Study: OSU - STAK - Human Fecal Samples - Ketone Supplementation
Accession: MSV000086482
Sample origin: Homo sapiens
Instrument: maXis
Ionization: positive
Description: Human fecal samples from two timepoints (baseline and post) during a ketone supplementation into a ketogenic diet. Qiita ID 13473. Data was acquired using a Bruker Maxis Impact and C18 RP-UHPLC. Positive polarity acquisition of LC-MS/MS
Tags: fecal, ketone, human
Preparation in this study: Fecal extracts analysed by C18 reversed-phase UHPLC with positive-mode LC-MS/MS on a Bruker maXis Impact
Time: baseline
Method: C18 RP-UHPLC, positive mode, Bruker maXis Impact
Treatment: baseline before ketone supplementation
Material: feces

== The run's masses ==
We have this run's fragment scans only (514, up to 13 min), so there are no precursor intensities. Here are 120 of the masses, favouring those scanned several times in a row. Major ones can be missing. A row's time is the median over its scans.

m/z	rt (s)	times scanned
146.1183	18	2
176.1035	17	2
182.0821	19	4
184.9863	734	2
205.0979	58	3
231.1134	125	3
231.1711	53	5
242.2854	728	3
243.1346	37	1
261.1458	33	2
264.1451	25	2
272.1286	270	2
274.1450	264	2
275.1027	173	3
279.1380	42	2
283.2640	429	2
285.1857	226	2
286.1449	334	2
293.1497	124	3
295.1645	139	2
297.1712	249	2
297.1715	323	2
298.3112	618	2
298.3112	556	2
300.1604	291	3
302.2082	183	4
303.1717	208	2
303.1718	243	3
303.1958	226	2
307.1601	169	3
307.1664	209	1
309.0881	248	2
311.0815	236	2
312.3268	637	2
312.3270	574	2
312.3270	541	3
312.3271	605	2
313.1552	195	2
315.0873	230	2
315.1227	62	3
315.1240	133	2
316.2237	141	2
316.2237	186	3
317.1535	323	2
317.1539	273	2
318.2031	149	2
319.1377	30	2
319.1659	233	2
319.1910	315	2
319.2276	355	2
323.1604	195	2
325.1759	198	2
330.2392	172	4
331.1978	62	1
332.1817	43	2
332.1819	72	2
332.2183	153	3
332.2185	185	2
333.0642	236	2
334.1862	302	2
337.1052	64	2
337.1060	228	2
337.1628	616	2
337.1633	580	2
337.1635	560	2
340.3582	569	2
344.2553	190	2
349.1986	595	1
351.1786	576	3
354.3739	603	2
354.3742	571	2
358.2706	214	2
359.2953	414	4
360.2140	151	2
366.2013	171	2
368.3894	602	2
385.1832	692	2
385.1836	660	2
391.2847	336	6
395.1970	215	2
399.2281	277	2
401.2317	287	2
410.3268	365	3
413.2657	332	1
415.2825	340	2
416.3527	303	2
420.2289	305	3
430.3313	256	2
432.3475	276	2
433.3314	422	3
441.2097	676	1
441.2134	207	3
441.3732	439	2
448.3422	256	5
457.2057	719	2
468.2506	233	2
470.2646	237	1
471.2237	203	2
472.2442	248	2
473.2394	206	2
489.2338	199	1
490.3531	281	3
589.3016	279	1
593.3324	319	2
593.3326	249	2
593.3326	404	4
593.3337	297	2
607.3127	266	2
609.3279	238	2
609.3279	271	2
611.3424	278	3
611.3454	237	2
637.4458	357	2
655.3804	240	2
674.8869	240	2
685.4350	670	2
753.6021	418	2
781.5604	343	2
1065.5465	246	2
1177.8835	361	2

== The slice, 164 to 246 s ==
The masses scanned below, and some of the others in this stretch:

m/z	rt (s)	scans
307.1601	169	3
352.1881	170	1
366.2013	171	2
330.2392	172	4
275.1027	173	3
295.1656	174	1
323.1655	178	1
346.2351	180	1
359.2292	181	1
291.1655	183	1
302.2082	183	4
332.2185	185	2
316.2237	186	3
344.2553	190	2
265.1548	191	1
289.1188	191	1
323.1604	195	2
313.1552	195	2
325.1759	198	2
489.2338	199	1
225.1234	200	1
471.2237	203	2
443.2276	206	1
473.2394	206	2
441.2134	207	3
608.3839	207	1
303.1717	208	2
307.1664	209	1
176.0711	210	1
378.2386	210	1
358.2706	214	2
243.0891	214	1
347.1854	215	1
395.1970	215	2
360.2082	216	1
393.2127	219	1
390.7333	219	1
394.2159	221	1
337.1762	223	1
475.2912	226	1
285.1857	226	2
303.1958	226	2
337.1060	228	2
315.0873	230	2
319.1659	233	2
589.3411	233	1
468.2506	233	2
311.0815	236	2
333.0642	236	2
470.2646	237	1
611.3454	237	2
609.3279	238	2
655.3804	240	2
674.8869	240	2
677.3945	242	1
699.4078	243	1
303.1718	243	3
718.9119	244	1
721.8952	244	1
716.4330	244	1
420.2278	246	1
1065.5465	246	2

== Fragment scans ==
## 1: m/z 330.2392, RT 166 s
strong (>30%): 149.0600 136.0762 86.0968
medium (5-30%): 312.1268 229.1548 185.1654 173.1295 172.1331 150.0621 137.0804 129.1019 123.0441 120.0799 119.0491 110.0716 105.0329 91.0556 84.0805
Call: Ion formula probably C16H32N3O4+.
Peak assignments:
- 229.1548 C11H21N2O3+
- 185.1654 C10H21N2O+
- 173.1295 C8H17N2O2+
- 172.1331 C9H18NO2+
- 149.0600 C9H9O2+
- 136.0762 C8H10NO+
- 129.1019 C6H13N2O+
- 123.0441 C7H7O2+
- 120.0799 C8H10N+
- 119.0491 C8H7O+
- 110.0716 C5H8N3+
- 105.0329 C7H5O+
- 91.0556 C7H7+
- 86.0968 C5H12N+
- 84.0805 C5H10N+

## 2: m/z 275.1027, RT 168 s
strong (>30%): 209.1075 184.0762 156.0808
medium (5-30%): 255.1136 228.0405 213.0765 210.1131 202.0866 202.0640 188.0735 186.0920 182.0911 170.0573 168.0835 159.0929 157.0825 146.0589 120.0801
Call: Tentative formulas, best first: C14H15N2O4+ 0.64. If right, neutral C14H14N2O4, [M+H]+. Assuming C14H15N2O4+: peaks explained: 202.0866 C12H12NO2+, 186.0920 C12H12NO+, 184.0762 C12H10NO+, 159.0929 C10H11N2+, 156.0808 C11H10N+, 120.0801 C8H10N+. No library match.

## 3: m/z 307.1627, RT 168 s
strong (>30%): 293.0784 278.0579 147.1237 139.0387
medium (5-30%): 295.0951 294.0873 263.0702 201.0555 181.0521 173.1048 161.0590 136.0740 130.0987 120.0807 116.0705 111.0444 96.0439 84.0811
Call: Low-mass fragments fit 147.1237 C5H15N4O+, 116.0705 C5H10NO2+, 84.0811 C5H10N+. No formula scored well. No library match.

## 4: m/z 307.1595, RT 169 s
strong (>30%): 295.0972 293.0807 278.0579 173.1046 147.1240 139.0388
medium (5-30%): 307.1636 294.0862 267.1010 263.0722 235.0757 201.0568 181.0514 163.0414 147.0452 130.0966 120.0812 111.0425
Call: Likely metal adduct ion.

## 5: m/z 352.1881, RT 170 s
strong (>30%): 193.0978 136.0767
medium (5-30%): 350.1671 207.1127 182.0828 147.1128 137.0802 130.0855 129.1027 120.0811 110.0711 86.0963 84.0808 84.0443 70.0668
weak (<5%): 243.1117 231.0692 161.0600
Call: Likely formula C17H25N3O5 ([M+H]+, ion C17H26N3O5+).
Peak assignments:
- 243.1117 C14H15N2O2+
- 207.1127 C11H15N2O2+
- 193.0978 C10H13N2O2+
- 182.0828 C9H12NO3+
- 161.0600 C10H9O2+
- 147.1128 C6H15N2O2+
- 136.0767 C8H10NO+
- 130.0855 C6H12NO2+
- 129.1027 C6H13N2O+
- 120.0811 C8H10N+
- 110.0711 C5H8N3+
- 86.0963 C5H12N+
- 84.0808 C5H10N+
- 84.0443 C4H6NO+
Candidates for C17H25N3O5 [M+H]+, with the chance of each:
- Gly-Tyr-Leu, CC(C)CC(NC(=O)C(Cc1ccc(O)cc1)NC(=O)CN)C(=O)O: 0.07
- Gly-Leu-Tyr, CC(C)CC(NC(=O)CN)C(=O)NC(Cc1ccc(O)cc1)C(=O)O: 0.04
- not listed: 0.89

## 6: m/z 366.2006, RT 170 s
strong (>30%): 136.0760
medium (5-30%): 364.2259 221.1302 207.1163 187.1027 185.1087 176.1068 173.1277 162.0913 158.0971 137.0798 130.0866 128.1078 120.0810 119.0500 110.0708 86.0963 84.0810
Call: Likely formula C18H27N3O5 ([M+H]+, ion C18H28N3O5+).
Peak assignments:
- 221.1302 C12H17N2O2+
- 207.1163 C16H15+
- 185.1087 C12H13N2+
- 176.1068 C11H14NO+
- 173.1277 C8H17N2O2+
- 162.0913 C10H12NO+
- 158.0971 C11H12N+
- 136.0760 C8H10NO+
- 130.0866 C6H12NO2+
- 128.1078 C7H14NO+
- 120.0810 C8H10N+
- 119.0500 C8H7O+
- 110.0708 C5H8N3+
- 86.0963 C5H12N+
- 84.0810 C5H10N+

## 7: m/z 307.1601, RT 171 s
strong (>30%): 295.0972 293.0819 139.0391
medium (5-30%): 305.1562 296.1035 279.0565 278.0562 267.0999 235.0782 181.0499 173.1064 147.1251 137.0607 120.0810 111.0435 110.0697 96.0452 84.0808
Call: Low-mass fragments fit 147.1251 C5H15N4O+, 120.0810 C8H10N+, 84.0808 C5H10N+. No formula scored well. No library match.

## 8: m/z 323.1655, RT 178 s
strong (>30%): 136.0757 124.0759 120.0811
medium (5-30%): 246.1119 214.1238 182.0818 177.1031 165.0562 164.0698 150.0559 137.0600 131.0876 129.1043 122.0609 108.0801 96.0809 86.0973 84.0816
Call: Low-mass fragments fit 120.0811 C8H10N+, 96.0809 C6H10N+, 86.0973 C5H12N+, 84.0816 C5H10N+. No formula scored well. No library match.

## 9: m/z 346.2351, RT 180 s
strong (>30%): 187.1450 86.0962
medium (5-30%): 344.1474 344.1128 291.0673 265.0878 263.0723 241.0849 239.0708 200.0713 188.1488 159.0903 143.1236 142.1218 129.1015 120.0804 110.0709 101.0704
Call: Ion formula probably C16H32N3O5+. This scan alone may not settle the call.
Peak assignments:
- 187.1450 C9H19N2O2+
- 142.1218 C8H16NO+
- 129.1015 C6H13N2O+
- 120.0804 C8H10N+
- 110.0709 C5H8N3+
- 101.0704 C4H9N2O+
- 86.0962 C5H12N+
Candidates for C16H31N3O5 [M+H]+, with the chance of each:
- Thr-Ile-Ile, CCC(C)C(NC(=O)C(NC(=O)C(N)C(C)O)C(C)CC)C(=O)O: 0.15
- Thr-Leu-Leu, CC(C)CC(NC(=O)C(CC(C)C)NC(=O)C(N)C(C)O)C(=O)O: 0.08
- Thr-Ile-Leu, CCC(C)C(NC(=O)C(N)C(C)O)C(=O)NC(CC(C)C)C(=O)O: 0.05
- Thr-Leu-Ile, CCC(C)C(NC(=O)C(CC(C)C)NC(=O)C(N)C(C)O)C(=O)O: 0.04
- not listed: 0.68

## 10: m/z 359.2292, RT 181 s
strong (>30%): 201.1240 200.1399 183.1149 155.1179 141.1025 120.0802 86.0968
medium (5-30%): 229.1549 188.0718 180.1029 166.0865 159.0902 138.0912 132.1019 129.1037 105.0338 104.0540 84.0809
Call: [M+H]+ of C16H30N4O5; a weak lead is Asn-Ile-Leu, CCC(C)C(NC(=O)C(N)CC(N)=O)C(=O)NC(CC(C)C)C(=O)O or something close to it.
Peak assignments:
- 229.1549 C11H21N2O3+
- 201.1240 C9H17N2O3+
- 200.1399 C9H18N3O2+
- 188.0718 C11H10NO2+
- 180.1029 C10H14NO2+
- 166.0865 C9H12NO2+
- 155.1179 C8H15N2O+
- 141.1025 C7H13N2O+
- 138.0912 C8H12NO+
- 132.1019 C6H14NO2+
- 129.1037 C6H13N2O+
- 120.0802 C8H10N+
- 105.0338 C7H5O+
- 86.0968 C5H12N+
- 84.0809 C5H10N+

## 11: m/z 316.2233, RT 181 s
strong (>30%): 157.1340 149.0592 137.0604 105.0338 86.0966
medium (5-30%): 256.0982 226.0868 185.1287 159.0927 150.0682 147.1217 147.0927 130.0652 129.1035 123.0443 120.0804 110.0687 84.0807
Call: Likely formula C15H29N3O4 ([M+H]+, ion C15H30N3O4+).
Peak assignments:
- 185.1287 C9H17N2O2+
- 159.0927 C10H11N2+
- 157.1340 C8H17N2O+
- 149.0592 C9H9O2+
- 147.0927 C9H11N2+
- 137.0604 C8H9O2+
- 130.0652 C9H8N+
- 129.1035 C6H13N2O+
- 123.0443 C7H7O2+
- 120.0804 C8H10N+
- 105.0338 C7H5O+
- 86.0966 C5H12N+
- 84.0807 C5H10N+
Candidates for C15H29N3O4 [M+H]+, with the chance of each:
- Ala-Leu-Leu, CC(C)CC(NC(=O)C(CC(C)C)NC(=O)C(C)N)C(=O)O: 0.12
- Ala-Leu-Ile, CCC(C)C(NC(=O)C(CC(C)C)NC(=O)C(C)N)C(=O)O: 0.05
- Ala-Ile-Ile, CCC(C)C(NC(=O)C(NC(=O)C(C)N)C(C)CC)C(=O)O: 0.04
- Ala-Ile-Leu, CCC(C)C(NC(=O)C(C)N)C(=O)NC(CC(C)C)C(=O)O: 0.04
- not listed: 0.75

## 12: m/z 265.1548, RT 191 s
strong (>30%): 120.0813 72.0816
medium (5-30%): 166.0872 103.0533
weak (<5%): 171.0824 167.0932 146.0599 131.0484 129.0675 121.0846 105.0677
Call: Likely formula C14H20N2O3 ([M+H]+, ion C14H21N2O3+).
Peak assignments:
- 166.0872 C9H12NO2+ (C5H9NO lost)
- 146.0599 C9H8NO+
- 131.0484 C9H7O+
- 129.0675 C5H9N2O2+
- 120.0813 C8H10N+
- 103.0533 C8H7+
- 72.0816 C4H10N+
Candidates for C14H20N2O3 [M+H]+, with the chance of each:
- Valylphenylalanine, CC(C)C(N)C(=O)NC(Cc1ccccc1)C(=O)O: 0.10
- not listed: 0.90

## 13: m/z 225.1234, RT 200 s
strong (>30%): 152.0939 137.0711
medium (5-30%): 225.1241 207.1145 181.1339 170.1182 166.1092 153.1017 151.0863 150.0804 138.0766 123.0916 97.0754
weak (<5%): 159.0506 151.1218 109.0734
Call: Ion formula probably C11H17N2O3+. The call may need more than this one scan.
Peak assignments:
- 225.1241 precursor
- 207.1145 C11H15N2O2+ (H2O lost)
- 181.1339 C10H17N2O+ (CO2 lost)
- 170.1182 C9H16NO2+ (C2HNO lost)
- 153.1017 C8H13N2O+ (C3H4O2 lost)
- 151.0863 C8H11N2O+ (C3H6O2 lost)
- 137.0711 C7H9N2O+ (C4H8O2 lost)
- 123.0916 C7H11N2+
- 97.0754 C5H9N2+

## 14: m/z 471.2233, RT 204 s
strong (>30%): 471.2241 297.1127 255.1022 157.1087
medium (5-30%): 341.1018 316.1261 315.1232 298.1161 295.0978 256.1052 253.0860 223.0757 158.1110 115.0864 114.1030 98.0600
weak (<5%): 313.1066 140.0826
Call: Low-mass fragments fit 115.0864 C5H11N2O+. Tentative formulas, best first: C24H31N4O6+ 0.31. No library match.

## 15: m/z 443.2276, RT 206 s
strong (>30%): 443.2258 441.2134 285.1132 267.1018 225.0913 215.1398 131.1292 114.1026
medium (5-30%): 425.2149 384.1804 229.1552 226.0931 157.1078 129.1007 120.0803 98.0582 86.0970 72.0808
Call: Likely formula C23H30N4O5 ([M+H]+, ion C23H31N4O5+).
Peak assignments:
- 443.2258 precursor
- 384.1804 C22H26NO5+ (CH5N3 lost)
- 285.1132 C17H17O4+
- 267.1018 C17H15O3+
- 229.1552 C11H21N2O3+
- 225.0913 C15H13O2+
- 215.1398 C10H19N2O3+
- 157.1078 C6H13N4O+
- 131.1292 C5H15N4+
- 120.0803 C8H10N+
- 114.1026 C5H12N3+
- 86.0970 C5H12N+
- 72.0808 C4H10N+

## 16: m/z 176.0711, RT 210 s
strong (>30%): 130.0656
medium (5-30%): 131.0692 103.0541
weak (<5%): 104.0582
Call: [M+H]+ of C10H9NO2, probably Indole-3-acetic acid, O=C(O)Cc1c[nH]c2ccccc12.
Peak assignments:
- 130.0656 C9H8N+ indolylmethyl (quinolinium)
- 103.0541 C8H7+ (C2H3NO2 lost)
Candidates for C10H9NO2 [M+H]+, with the chance of each:
- Indole-3-acetic acid, O=C(O)Cc1c[nH]c2ccccc12: 0.71
- not listed: 0.29

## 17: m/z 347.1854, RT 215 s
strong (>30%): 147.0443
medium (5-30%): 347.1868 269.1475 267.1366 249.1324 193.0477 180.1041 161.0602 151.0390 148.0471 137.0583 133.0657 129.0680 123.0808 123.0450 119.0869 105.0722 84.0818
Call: Likely formula C20H26O5 ([M+H]+, ion C20H27O5+).
Peak assignments:
- 347.1868 precursor
- 267.1366 C18H19O2+
- 161.0602 C10H9O2+
- 151.0390 C8H7O3+
- 147.0443 C9H7O2+
- 133.0657 C9H9O+
- 123.0808 C8H11O+
- 123.0450 C7H7O2+
- 119.0869 C9H11+

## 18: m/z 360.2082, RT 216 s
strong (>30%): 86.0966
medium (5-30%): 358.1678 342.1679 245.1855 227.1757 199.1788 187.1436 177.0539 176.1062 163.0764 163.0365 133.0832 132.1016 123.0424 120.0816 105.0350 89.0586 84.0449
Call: Low-mass fragments fit 120.0816 C8H10N+, 89.0586 C4H9O2+, 86.0966 C5H12N+, 84.0449 C4H6NO+. No formula scored well. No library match.

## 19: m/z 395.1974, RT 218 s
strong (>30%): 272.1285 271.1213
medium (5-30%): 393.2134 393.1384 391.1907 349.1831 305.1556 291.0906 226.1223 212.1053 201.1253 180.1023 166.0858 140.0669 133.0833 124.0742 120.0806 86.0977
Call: Likely formula C23H26N2O4 ([M+H]+, ion C23H27N2O4+).
Peak assignments:
- 305.1556 C21H21O2+ (C2H6N2O2 lost)
- 272.1285 C16H18NO3+
- 226.1223 C15H16NO+
- 201.1253 C9H17N2O3+
- 180.1023 C10H14NO2+
- 166.0858 C9H12NO2+
- 120.0806 C8H10N+
- 86.0977 C5H12N+

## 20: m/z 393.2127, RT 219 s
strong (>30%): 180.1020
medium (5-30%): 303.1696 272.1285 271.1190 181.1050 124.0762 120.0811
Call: Ion formula probably C17H30N4NaO5+. The call may need more than this one scan.
Peak assignments:
- 180.1020 C10H14NO2+
- 124.0762 C7H10NO+
- 120.0811 C8H10N+

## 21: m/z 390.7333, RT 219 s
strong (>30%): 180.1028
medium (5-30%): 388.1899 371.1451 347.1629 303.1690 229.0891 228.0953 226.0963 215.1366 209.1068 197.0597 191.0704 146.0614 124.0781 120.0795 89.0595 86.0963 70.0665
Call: Low-mass fragments fit 89.0595 C4H9O2+, 86.0963 C5H12N+, 70.0665 C4H8N+. No formula scored well. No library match.

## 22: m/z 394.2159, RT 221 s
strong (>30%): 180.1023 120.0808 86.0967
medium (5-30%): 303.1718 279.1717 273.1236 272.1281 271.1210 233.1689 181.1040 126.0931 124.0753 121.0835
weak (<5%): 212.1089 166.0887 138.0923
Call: Low-mass fragments fit 120.0808 C8H10N+, 86.0967 C5H12N+. No formula scored well. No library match.

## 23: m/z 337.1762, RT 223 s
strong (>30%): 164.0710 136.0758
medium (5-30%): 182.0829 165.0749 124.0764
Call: Ion formula probably C17H25N2O5+.
Peak assignments:
- 182.0829 C9H12NO3+
- 164.0710 C9H10NO2+
- 136.0758 C8H10NO+
- 124.0764 C7H10NO+

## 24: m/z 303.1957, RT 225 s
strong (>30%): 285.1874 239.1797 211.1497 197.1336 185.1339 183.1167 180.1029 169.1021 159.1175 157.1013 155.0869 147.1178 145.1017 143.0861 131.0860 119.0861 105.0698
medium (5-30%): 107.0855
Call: The ion is C19H27O3+.
Peak assignments:
- 285.1874 C19H25O2+ (H2O lost)
- 239.1797 C18H23+ (CH2O2 + H2O lost)
- 211.1497 C16H19+ (C3H8O3 lost)
- 197.1336 C15H17+
- 185.1339 C14H17+
- 183.1167 C14H15+
- 169.1021 C13H13+
- 159.1175 C12H15+
- 157.1013 C12H13+
- 155.0869 C12H11+
- 147.1178 C11H15+
- 145.1017 C11H13+
- 143.0861 C11H11+
- 131.0860 C10H11+
- 119.0861 C9H11+
- 107.0855 C8H11+
- 105.0698 C8H9+

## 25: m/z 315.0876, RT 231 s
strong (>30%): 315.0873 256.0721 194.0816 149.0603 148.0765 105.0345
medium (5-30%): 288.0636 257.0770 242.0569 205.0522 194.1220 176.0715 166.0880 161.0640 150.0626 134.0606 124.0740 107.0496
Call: Ion formula probably C17H15O6+. This scan alone may not settle the call.
Peak assignments:
- 315.0873 precursor
- 149.0603 C9H9O2+
- 107.0496 C7H7O+
- 105.0345 C7H5O+

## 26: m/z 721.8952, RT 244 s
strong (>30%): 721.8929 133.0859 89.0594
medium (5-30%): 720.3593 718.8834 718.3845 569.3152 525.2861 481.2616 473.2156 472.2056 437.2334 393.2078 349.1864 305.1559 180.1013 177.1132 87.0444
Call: Low-mass fragments fit 89.0594 C4H9O2+, 87.0444 C4H7O2+. No formula scored well. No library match.

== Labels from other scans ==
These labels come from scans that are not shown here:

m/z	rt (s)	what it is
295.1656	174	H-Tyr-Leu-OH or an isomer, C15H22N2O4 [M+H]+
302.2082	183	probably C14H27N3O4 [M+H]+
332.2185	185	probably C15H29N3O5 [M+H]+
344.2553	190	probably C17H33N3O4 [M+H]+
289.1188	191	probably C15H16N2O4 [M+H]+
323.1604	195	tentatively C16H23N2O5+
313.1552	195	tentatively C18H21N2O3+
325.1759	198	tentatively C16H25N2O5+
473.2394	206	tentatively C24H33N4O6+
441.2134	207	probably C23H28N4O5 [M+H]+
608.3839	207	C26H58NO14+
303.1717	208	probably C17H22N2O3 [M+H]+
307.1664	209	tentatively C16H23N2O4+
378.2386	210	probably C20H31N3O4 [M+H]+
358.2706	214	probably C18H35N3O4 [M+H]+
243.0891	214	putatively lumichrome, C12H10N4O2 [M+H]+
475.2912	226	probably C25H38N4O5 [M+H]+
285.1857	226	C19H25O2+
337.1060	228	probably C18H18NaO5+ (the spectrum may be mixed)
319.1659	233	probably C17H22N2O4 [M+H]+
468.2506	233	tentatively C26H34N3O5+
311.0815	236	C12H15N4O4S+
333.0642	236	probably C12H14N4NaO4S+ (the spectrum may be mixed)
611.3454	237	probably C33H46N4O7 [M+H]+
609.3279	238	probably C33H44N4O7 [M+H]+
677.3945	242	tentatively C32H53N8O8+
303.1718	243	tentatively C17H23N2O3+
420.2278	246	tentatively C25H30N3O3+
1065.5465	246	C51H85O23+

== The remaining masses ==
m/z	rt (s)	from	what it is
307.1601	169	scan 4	probably a metal adduct ion
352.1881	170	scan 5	probably C17H25N3O5 [M+H]+
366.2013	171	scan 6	probably C18H27N3O5 [M+H]+
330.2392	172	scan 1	tentatively C16H32N3O4+
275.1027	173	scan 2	unknown
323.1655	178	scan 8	unknown
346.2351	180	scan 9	tentatively C16H32N3O5+
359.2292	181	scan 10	tentatively Asn-Ile-Leu or an isomer, C16H30N4O5 [M+H]+
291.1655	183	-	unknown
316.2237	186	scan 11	probably C15H29N3O4 [M+H]+
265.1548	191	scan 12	probably C14H20N2O3 [M+H]+
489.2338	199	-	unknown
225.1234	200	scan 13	tentatively C11H17N2O3+
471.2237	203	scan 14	unknown
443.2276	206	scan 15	probably C23H30N4O5 [M+H]+
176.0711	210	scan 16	likely Indole-3-acetic acid, C10H9NO2 [M+H]+
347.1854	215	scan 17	probably C20H26O5 [M+H]+
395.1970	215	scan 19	probably C23H26N2O4 [M+H]+
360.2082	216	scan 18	unknown
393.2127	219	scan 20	tentatively C17H30N4NaO5+
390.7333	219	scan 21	unknown
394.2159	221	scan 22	unknown
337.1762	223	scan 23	tentatively C17H25N2O5+
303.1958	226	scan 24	C19H27O3+
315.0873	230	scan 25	tentatively C17H15O6+
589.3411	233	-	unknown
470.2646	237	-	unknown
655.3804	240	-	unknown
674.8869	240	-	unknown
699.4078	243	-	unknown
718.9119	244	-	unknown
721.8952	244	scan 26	unknown
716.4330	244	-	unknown